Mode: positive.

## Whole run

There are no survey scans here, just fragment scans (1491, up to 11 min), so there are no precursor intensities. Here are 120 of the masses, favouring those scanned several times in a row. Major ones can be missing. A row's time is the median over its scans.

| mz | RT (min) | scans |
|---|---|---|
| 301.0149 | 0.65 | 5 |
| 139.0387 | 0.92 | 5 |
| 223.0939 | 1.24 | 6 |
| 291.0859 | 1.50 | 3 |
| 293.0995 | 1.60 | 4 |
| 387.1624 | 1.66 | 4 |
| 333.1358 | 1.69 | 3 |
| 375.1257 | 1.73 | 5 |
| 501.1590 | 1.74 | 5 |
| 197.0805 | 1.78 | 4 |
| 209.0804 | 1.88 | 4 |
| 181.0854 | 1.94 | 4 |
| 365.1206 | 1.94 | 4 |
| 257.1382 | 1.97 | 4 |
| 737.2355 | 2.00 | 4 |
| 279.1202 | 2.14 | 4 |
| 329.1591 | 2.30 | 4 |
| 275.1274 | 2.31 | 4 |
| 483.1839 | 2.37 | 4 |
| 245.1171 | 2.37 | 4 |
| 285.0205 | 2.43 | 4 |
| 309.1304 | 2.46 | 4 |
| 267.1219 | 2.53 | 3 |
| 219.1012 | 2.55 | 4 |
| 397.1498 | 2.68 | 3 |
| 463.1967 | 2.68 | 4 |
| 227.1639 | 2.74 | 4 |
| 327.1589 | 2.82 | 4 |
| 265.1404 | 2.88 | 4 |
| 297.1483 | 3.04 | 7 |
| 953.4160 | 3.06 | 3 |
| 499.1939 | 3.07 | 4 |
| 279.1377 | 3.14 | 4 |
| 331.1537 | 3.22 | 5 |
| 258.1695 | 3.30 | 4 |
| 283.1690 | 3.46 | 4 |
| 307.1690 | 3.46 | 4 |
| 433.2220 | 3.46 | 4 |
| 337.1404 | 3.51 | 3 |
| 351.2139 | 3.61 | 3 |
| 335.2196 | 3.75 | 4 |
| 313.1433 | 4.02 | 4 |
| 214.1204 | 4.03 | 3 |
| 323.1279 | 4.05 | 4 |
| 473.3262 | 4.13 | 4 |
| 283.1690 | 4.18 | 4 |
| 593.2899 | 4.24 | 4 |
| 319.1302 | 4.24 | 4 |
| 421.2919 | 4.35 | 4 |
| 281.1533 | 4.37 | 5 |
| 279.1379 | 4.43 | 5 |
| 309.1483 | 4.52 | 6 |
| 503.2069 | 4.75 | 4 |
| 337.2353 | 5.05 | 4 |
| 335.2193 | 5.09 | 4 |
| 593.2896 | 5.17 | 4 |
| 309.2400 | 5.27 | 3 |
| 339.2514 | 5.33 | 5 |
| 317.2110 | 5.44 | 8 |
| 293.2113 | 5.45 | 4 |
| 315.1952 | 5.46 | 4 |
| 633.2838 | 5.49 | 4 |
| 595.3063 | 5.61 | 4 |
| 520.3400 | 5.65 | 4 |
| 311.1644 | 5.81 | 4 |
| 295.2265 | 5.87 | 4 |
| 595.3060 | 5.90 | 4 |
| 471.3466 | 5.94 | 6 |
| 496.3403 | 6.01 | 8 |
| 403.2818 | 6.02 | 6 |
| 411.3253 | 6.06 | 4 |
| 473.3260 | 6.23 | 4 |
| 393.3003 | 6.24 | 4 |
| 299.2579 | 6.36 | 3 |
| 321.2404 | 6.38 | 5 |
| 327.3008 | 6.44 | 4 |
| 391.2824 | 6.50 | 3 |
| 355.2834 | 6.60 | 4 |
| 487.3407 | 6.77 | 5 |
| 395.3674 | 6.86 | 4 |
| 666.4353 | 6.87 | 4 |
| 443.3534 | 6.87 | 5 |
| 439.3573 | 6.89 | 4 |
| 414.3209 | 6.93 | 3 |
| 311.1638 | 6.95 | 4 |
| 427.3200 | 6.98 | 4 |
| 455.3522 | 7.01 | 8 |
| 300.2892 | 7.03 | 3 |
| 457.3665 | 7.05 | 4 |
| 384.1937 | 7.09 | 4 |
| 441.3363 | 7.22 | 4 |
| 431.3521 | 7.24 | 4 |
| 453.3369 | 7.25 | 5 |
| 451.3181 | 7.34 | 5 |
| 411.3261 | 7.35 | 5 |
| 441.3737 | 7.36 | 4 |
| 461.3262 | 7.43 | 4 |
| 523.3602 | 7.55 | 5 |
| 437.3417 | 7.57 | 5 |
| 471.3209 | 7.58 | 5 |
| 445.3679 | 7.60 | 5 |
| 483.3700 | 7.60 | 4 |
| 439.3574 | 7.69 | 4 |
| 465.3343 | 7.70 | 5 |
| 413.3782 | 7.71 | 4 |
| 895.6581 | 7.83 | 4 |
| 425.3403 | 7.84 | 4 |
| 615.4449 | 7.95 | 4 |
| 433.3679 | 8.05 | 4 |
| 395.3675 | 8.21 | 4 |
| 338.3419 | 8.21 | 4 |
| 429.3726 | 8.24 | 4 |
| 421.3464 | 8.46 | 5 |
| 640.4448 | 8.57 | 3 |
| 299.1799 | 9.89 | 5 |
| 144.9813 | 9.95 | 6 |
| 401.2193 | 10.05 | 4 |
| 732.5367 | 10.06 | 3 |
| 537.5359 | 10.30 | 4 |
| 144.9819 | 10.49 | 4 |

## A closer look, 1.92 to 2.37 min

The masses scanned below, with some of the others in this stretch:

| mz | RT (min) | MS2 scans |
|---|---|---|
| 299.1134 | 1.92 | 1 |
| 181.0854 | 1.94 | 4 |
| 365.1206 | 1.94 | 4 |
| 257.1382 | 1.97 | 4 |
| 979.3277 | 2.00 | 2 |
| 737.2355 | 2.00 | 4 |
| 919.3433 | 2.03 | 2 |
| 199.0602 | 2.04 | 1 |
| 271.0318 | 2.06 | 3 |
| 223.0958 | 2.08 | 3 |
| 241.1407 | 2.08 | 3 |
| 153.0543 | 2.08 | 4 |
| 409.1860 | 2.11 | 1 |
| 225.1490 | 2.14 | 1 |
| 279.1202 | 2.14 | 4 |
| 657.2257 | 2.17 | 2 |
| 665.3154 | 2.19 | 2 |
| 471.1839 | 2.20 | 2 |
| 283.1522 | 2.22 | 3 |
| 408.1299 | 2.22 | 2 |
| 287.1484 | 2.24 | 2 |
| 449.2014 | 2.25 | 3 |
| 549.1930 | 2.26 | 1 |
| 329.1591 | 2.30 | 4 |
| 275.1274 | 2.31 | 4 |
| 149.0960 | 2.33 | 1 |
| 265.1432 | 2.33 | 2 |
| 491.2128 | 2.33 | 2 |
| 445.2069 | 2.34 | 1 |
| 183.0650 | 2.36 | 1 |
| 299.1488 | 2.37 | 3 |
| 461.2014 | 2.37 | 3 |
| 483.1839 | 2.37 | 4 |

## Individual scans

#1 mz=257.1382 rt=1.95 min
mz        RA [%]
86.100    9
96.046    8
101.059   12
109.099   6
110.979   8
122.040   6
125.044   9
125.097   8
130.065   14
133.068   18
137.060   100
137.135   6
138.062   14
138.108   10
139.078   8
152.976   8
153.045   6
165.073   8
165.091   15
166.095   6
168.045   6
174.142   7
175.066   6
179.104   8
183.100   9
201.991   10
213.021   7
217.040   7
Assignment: Ion formula probably C13H21O5+. Confidence 0.61.
Peaks:
  101.059 C5H9O2+
  125.044 C3H9O5+
  125.097 C8H13O+
  137.060 C8H9O2+
  165.091 C10H13O2+ (loss of C3H8O3)

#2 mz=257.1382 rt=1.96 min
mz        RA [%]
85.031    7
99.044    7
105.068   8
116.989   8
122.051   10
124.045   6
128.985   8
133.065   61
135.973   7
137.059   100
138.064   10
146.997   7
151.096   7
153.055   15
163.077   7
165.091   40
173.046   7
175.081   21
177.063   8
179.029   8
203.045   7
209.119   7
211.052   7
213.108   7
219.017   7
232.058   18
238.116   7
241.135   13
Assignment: Likely formula C13H20O5 ([M+H]+, ion C13H21O5+). Confidence 0.81.
Peaks:
  99.044 C5H7O2+
  133.065 C9H9O+
  137.059 C8H9O2+
  151.096 C6H15O4+
  165.091 C10H13O2+ (loss of C3H8O3)

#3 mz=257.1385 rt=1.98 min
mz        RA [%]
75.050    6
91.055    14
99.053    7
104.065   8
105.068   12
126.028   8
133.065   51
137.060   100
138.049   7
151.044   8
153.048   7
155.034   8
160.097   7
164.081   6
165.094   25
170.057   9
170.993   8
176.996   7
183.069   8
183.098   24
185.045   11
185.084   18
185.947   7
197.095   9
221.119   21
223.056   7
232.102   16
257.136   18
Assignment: Likely formula C13H20O5 ([M+H]+, ion C13H21O5+). Confidence 0.75.
Peaks:
  91.055 C7H7+
  133.065 C9H9O+
  137.060 C8H9O2+
  155.034 C7H7O4+
  257.136 C13H21O5+ precursor

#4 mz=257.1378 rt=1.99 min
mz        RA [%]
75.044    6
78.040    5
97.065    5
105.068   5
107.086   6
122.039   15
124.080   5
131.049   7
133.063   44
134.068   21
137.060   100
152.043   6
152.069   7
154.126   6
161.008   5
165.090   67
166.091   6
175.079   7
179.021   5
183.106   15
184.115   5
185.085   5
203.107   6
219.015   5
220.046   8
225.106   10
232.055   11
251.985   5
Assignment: Ion formula probably C13H21O5+. Confidence 0.55.
Peaks:
  75.044 C3H7O2+
  97.065 C6H9O+
  107.086 C8H11+
  131.049 C9H7O+
  137.060 C8H9O2+
  165.090 C10H13O2+ (loss of C3H8O3)

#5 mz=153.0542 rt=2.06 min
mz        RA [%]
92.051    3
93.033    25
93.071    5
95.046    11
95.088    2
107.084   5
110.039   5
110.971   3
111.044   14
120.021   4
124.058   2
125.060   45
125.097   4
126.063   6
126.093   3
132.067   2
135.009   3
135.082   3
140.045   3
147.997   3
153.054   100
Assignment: Likely formula C8H8O3 ([M+H]+, ion C8H9O3+). A better scan would help confirm this. Confidence 0.80.
Peaks:
  93.033 C6H5O+ (loss of C2H4O2)
  111.044 C6H7O2+ (loss of C2H2O)
  125.060 C7H9O2+ (loss of CO)
  153.054 C8H9O3+ precursor

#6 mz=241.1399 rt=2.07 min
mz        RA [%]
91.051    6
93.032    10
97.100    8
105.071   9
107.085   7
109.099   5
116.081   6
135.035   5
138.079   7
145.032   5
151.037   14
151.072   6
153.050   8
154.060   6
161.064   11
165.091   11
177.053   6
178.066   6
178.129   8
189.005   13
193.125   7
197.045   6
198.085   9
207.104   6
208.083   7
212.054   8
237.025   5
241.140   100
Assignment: Ion formula probably C11H22NaO4+. A better scan would help confirm this.

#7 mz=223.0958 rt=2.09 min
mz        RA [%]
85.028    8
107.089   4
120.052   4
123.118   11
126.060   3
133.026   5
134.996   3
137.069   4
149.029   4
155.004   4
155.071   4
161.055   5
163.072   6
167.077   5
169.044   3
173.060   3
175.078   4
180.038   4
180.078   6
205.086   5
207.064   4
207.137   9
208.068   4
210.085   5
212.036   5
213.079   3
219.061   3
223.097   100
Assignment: The ion is C12H15O4+. A better scan would help confirm this.

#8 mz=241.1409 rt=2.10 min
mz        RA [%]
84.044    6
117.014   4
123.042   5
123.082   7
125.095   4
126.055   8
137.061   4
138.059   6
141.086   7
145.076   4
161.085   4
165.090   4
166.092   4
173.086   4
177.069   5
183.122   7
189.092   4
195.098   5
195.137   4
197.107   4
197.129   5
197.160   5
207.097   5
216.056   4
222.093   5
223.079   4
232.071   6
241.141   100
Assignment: Ion formula probably C11H22NaO4+. A better scan would help confirm this.

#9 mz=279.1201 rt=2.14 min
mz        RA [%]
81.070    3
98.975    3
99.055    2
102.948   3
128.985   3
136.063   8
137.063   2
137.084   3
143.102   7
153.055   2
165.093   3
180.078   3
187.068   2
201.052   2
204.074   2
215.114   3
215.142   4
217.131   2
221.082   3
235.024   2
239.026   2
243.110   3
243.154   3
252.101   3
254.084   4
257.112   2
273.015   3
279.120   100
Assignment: Ion formula probably C13H20NaO5+. This ion alone may not settle the call.

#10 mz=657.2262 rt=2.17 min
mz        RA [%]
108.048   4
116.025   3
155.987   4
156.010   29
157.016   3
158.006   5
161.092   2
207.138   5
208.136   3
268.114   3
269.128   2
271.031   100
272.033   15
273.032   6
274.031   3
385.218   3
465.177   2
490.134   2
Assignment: Formula only (level 4): C34H35F3N2O6S, [M+H]+.
Peaks:
  207.138 C13H19O2+

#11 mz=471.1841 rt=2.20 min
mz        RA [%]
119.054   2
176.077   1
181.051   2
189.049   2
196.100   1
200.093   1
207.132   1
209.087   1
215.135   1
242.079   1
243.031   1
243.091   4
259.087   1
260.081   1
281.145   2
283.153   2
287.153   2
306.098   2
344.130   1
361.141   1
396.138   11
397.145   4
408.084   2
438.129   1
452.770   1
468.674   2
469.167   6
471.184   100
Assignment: Ion formula probably C20H32NaO11+. This ion alone may not settle the call.

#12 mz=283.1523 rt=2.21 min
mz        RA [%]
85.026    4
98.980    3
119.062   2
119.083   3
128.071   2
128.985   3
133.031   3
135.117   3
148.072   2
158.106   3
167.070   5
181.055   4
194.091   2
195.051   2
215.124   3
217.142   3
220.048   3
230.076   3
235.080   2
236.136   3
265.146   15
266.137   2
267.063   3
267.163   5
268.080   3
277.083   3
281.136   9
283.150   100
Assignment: Low-mass fragments fit 167.070 C9H11O3+, 135.117 C10H15+. Formula: undetermined. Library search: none.

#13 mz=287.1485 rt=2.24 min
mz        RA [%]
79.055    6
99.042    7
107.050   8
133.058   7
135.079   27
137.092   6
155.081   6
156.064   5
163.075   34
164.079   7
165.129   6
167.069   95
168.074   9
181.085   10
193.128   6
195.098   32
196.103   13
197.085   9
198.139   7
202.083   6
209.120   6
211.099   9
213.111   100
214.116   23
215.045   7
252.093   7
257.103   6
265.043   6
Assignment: Ion formula probably C14H23O6+. A better scan would help confirm this.

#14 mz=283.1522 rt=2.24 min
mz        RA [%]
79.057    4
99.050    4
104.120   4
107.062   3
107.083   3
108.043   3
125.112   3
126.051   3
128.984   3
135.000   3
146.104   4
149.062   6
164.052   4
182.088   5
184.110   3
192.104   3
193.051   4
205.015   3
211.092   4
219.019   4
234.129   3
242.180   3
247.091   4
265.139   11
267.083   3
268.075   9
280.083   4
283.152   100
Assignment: Ion formula probably C13H24NaO5+. A better scan would help confirm this.

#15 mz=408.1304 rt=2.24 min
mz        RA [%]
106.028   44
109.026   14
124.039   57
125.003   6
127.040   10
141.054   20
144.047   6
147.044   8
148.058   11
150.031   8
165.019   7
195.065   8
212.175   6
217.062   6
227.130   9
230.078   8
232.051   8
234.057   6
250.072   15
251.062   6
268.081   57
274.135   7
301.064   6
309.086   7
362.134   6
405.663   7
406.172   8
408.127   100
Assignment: Ion formula probably C19H22NO9+. A better scan would help confirm this. Confidence 0.79.
Peaks:
  106.028 C6H4NO+
  124.039 C6H6NO2+
  127.040 C6H7O3+
  141.054 C7H9O3+
  147.044 C9H7O2+
  150.031 C8H6O3+•
  165.019 C8H5O4+
  195.065 C10H11O4+
  227.130 C15H17NO+•
  230.078 C10H14O6+•
  268.081 C12H14NO6+
  408.127 C19H22NO9+ precursor

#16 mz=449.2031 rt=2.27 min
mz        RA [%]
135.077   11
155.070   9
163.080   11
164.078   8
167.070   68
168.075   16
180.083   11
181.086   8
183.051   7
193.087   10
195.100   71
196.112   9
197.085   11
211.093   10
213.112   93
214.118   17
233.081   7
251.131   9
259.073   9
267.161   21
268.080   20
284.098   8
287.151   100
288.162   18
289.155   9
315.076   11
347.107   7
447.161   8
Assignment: Ion formula probably C20H33O11+. A better scan would help confirm this.

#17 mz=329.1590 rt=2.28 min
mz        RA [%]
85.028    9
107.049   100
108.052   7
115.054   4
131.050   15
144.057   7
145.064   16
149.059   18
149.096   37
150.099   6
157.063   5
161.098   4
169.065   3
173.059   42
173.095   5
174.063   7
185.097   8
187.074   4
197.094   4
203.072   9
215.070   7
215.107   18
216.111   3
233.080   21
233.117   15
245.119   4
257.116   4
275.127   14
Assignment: Likely formula C16H24O7 ([M+H]+, ion C16H25O7+). Confidence 1.00.
Peaks:
  85.028 C4H5O2+
  107.049 C7H7O+
  115.054 C9H7+
  131.050 C9H7O+
  145.064 C10H9O+
  149.059 C9H9O2+
  149.096 C10H13O+
  173.059 C11H9O2+
  173.095 C12H13O+
  185.097 C13H13O+
  215.070 C13H11O3+
  215.107 C14H15O2+
  233.080 C13H13O4+
  233.117 C14H17O3+
  257.116 C16H17O3+
  275.127 C16H19O4+ (loss of 3 H2O)
Structure candidates for C16H24O7 [M+H]+, most likely first:
  Rhododendrin, CC(CCc1ccc(O)cc1)OC1OC(CO)C(O)C(O)C1O 47%
  CC(O)CCc1ccc(OC2OC(CO)C(O)C(O)C2O)cc1 10%
  something else 43%

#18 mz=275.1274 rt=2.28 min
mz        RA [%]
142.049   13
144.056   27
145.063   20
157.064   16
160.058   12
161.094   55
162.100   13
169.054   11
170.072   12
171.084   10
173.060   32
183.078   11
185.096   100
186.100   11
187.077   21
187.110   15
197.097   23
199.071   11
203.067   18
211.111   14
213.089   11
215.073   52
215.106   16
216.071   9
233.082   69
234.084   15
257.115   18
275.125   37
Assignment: Neutral losses: C2H4O2 to 215.106, CH2O2 + H2O to 211.111. Formula: undetermined. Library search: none.

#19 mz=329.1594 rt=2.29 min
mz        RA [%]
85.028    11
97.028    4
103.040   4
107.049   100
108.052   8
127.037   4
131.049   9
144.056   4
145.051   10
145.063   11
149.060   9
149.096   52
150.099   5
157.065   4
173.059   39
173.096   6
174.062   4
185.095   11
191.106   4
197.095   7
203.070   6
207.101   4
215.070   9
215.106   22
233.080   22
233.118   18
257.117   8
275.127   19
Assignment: Likely formula C16H24O7 ([M+H]+, ion C16H25O7+). Confidence 1.00.
Peaks:
  85.028 C4H5O2+
  103.040 C4H7O3+
  107.049 C7H7O+
  131.049 C9H7O+
  149.060 C9H9O2+
  149.096 C10H13O+
  173.059 C11H9O2+
  173.096 C12H13O+
  185.095 C13H13O+
  197.095 C14H13O+
  215.070 C13H11O3+
  215.106 C14H15O2+
  233.080 C13H13O4+
  233.118 C14H17O3+
  257.117 C16H17O3+
  275.127 C16H19O4+ (loss of 3 H2O)
Structure candidates for C16H24O7 [M+H]+, most likely first:
  Rhododendrin, CC(CCc1ccc(O)cc1)OC1OC(CO)C(O)C(O)C1O 47%
  CC(O)CCc1ccc(OC2OC(CO)C(O)C(O)C2O)cc1 10%
  something else 43%

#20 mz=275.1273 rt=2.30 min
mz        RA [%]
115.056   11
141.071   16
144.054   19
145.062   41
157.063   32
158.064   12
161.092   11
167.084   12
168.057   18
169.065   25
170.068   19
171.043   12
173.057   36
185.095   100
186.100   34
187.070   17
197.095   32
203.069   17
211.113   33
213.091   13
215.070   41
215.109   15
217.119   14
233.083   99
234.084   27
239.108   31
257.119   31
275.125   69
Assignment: Formula: undetermined. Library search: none.

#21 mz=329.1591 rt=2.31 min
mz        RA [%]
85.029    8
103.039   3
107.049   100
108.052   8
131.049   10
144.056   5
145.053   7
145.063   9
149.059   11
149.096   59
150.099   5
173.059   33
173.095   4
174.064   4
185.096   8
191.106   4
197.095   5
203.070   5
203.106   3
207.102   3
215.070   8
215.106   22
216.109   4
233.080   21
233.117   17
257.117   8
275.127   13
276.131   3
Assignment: Likely formula C16H24O7 ([M+H]+, ion C16H25O7+). Confidence 1.00.
Peaks:
  85.029 C4H5O2+
  107.049 C7H7O+
  131.049 C9H7O+
  149.059 C9H9O2+
  149.096 C10H13O+
  173.059 C11H9O2+
  173.095 C12H13O+
  185.096 C13H13O+
  191.106 C12H15O2+
  197.095 C14H13O+
  215.070 C13H11O3+
  215.106 C14H15O2+
  233.080 C13H13O4+
  233.117 C14H17O3+
  257.117 C16H17O3+
  275.127 C16H19O4+ (loss of 3 H2O)
Structure candidates for C16H24O7 [M+H]+, most likely first:
  Rhododendrin, CC(CCc1ccc(O)cc1)OC1OC(CO)C(O)C(O)C1O 47%
  CC(O)CCc1ccc(OC2OC(CO)C(O)C(O)C2O)cc1 10%
  something else 43%

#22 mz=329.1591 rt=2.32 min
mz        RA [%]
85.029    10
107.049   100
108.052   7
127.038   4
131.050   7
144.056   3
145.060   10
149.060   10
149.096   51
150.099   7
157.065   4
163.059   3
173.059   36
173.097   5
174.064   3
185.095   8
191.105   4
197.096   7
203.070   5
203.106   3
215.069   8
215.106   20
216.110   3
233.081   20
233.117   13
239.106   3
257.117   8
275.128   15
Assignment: Likely formula C16H24O7 ([M+H]+, ion C16H25O7+). Confidence 1.00.
Peaks:
  85.029 C4H5O2+
  107.049 C7H7O+
  127.038 C6H7O3+
  131.050 C9H7O+
  149.060 C9H9O2+
  149.096 C10H13O+
  157.065 C11H9O+
  173.059 C11H9O2+
  185.095 C13H13O+
  197.096 C14H13O+
  215.069 C13H11O3+
  215.106 C14H15O2+
  233.081 C13H13O4+
  233.117 C14H17O3+
  257.117 C16H17O3+
  275.128 C16H19O4+ (loss of 3 H2O)
Structure candidates for C16H24O7 [M+H]+, most likely first:
  Rhododendrin, CC(CCc1ccc(O)cc1)OC1OC(CO)C(O)C(O)C1O 47%
  CC(O)CCc1ccc(OC2OC(CO)C(O)C(O)C2O)cc1 10%
  something else 43%

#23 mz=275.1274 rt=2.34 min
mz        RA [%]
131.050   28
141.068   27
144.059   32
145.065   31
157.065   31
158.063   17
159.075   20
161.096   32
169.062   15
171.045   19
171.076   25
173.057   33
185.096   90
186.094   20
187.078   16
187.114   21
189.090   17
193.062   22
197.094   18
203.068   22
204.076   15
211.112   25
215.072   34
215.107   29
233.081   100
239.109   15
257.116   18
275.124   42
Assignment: Neutral losses: H2O to 257.116, C3H6 to 233.081, C2H4O2 to 215.107. Formula: undetermined. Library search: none.

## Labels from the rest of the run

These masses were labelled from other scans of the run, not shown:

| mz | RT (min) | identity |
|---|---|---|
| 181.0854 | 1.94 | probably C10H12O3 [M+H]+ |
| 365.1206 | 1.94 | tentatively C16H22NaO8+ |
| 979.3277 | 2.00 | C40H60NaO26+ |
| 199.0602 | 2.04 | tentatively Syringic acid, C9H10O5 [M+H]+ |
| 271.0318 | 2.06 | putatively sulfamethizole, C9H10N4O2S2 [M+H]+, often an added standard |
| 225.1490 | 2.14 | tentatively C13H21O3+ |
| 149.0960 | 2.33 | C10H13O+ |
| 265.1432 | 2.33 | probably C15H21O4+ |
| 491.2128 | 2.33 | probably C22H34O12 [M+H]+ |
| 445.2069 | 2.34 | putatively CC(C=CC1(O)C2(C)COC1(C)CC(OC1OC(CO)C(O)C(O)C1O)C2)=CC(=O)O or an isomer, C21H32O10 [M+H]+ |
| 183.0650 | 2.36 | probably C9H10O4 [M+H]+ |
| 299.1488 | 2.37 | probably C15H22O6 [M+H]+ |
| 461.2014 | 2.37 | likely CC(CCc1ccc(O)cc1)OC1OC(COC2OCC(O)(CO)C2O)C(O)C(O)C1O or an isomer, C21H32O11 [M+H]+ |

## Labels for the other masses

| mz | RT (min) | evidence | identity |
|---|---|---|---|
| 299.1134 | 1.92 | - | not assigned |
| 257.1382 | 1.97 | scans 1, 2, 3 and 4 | probably C13H20O5 [M+H]+ |
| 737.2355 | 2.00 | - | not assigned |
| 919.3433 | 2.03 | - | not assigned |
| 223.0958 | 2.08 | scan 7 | probably C12H15O4+ |
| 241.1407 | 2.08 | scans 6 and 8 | tentatively C11H22NaO4+ |
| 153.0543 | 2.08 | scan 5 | probably C8H8O3 [M+H]+ |
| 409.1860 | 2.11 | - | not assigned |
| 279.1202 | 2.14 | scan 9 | tentatively C13H20NaO5+ |
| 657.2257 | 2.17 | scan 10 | probably C34H35F3N2O6S [M+H]+ |
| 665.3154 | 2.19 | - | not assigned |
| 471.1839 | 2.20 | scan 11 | tentatively C20H32NaO11+ |
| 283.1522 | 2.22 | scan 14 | tentatively C13H24NaO5+ |
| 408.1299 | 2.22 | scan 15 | tentatively C19H22NO9+ |
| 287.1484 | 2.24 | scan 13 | tentatively C14H23O6+ |
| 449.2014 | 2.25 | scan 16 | tentatively C20H33O11+ |
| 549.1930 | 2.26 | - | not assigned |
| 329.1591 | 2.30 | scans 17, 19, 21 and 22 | probably C16H24O7 [M+H]+ |
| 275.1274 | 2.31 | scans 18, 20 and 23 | not assigned |
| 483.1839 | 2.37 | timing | probably [M+Na]+ of the molecule that gives 461.2014 (C21H32O11) |

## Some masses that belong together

- At 2.37 min, 2 masses probably come from one molecule, likely CC(CCc1ccc(O)cc1)OC1OC(COC2OCC(O)(CO)C2O)C(O)C(O)C1O or an isomer (C21H32O11): 461.2014 [M+H]+ and 483.1839 [M+Na]+.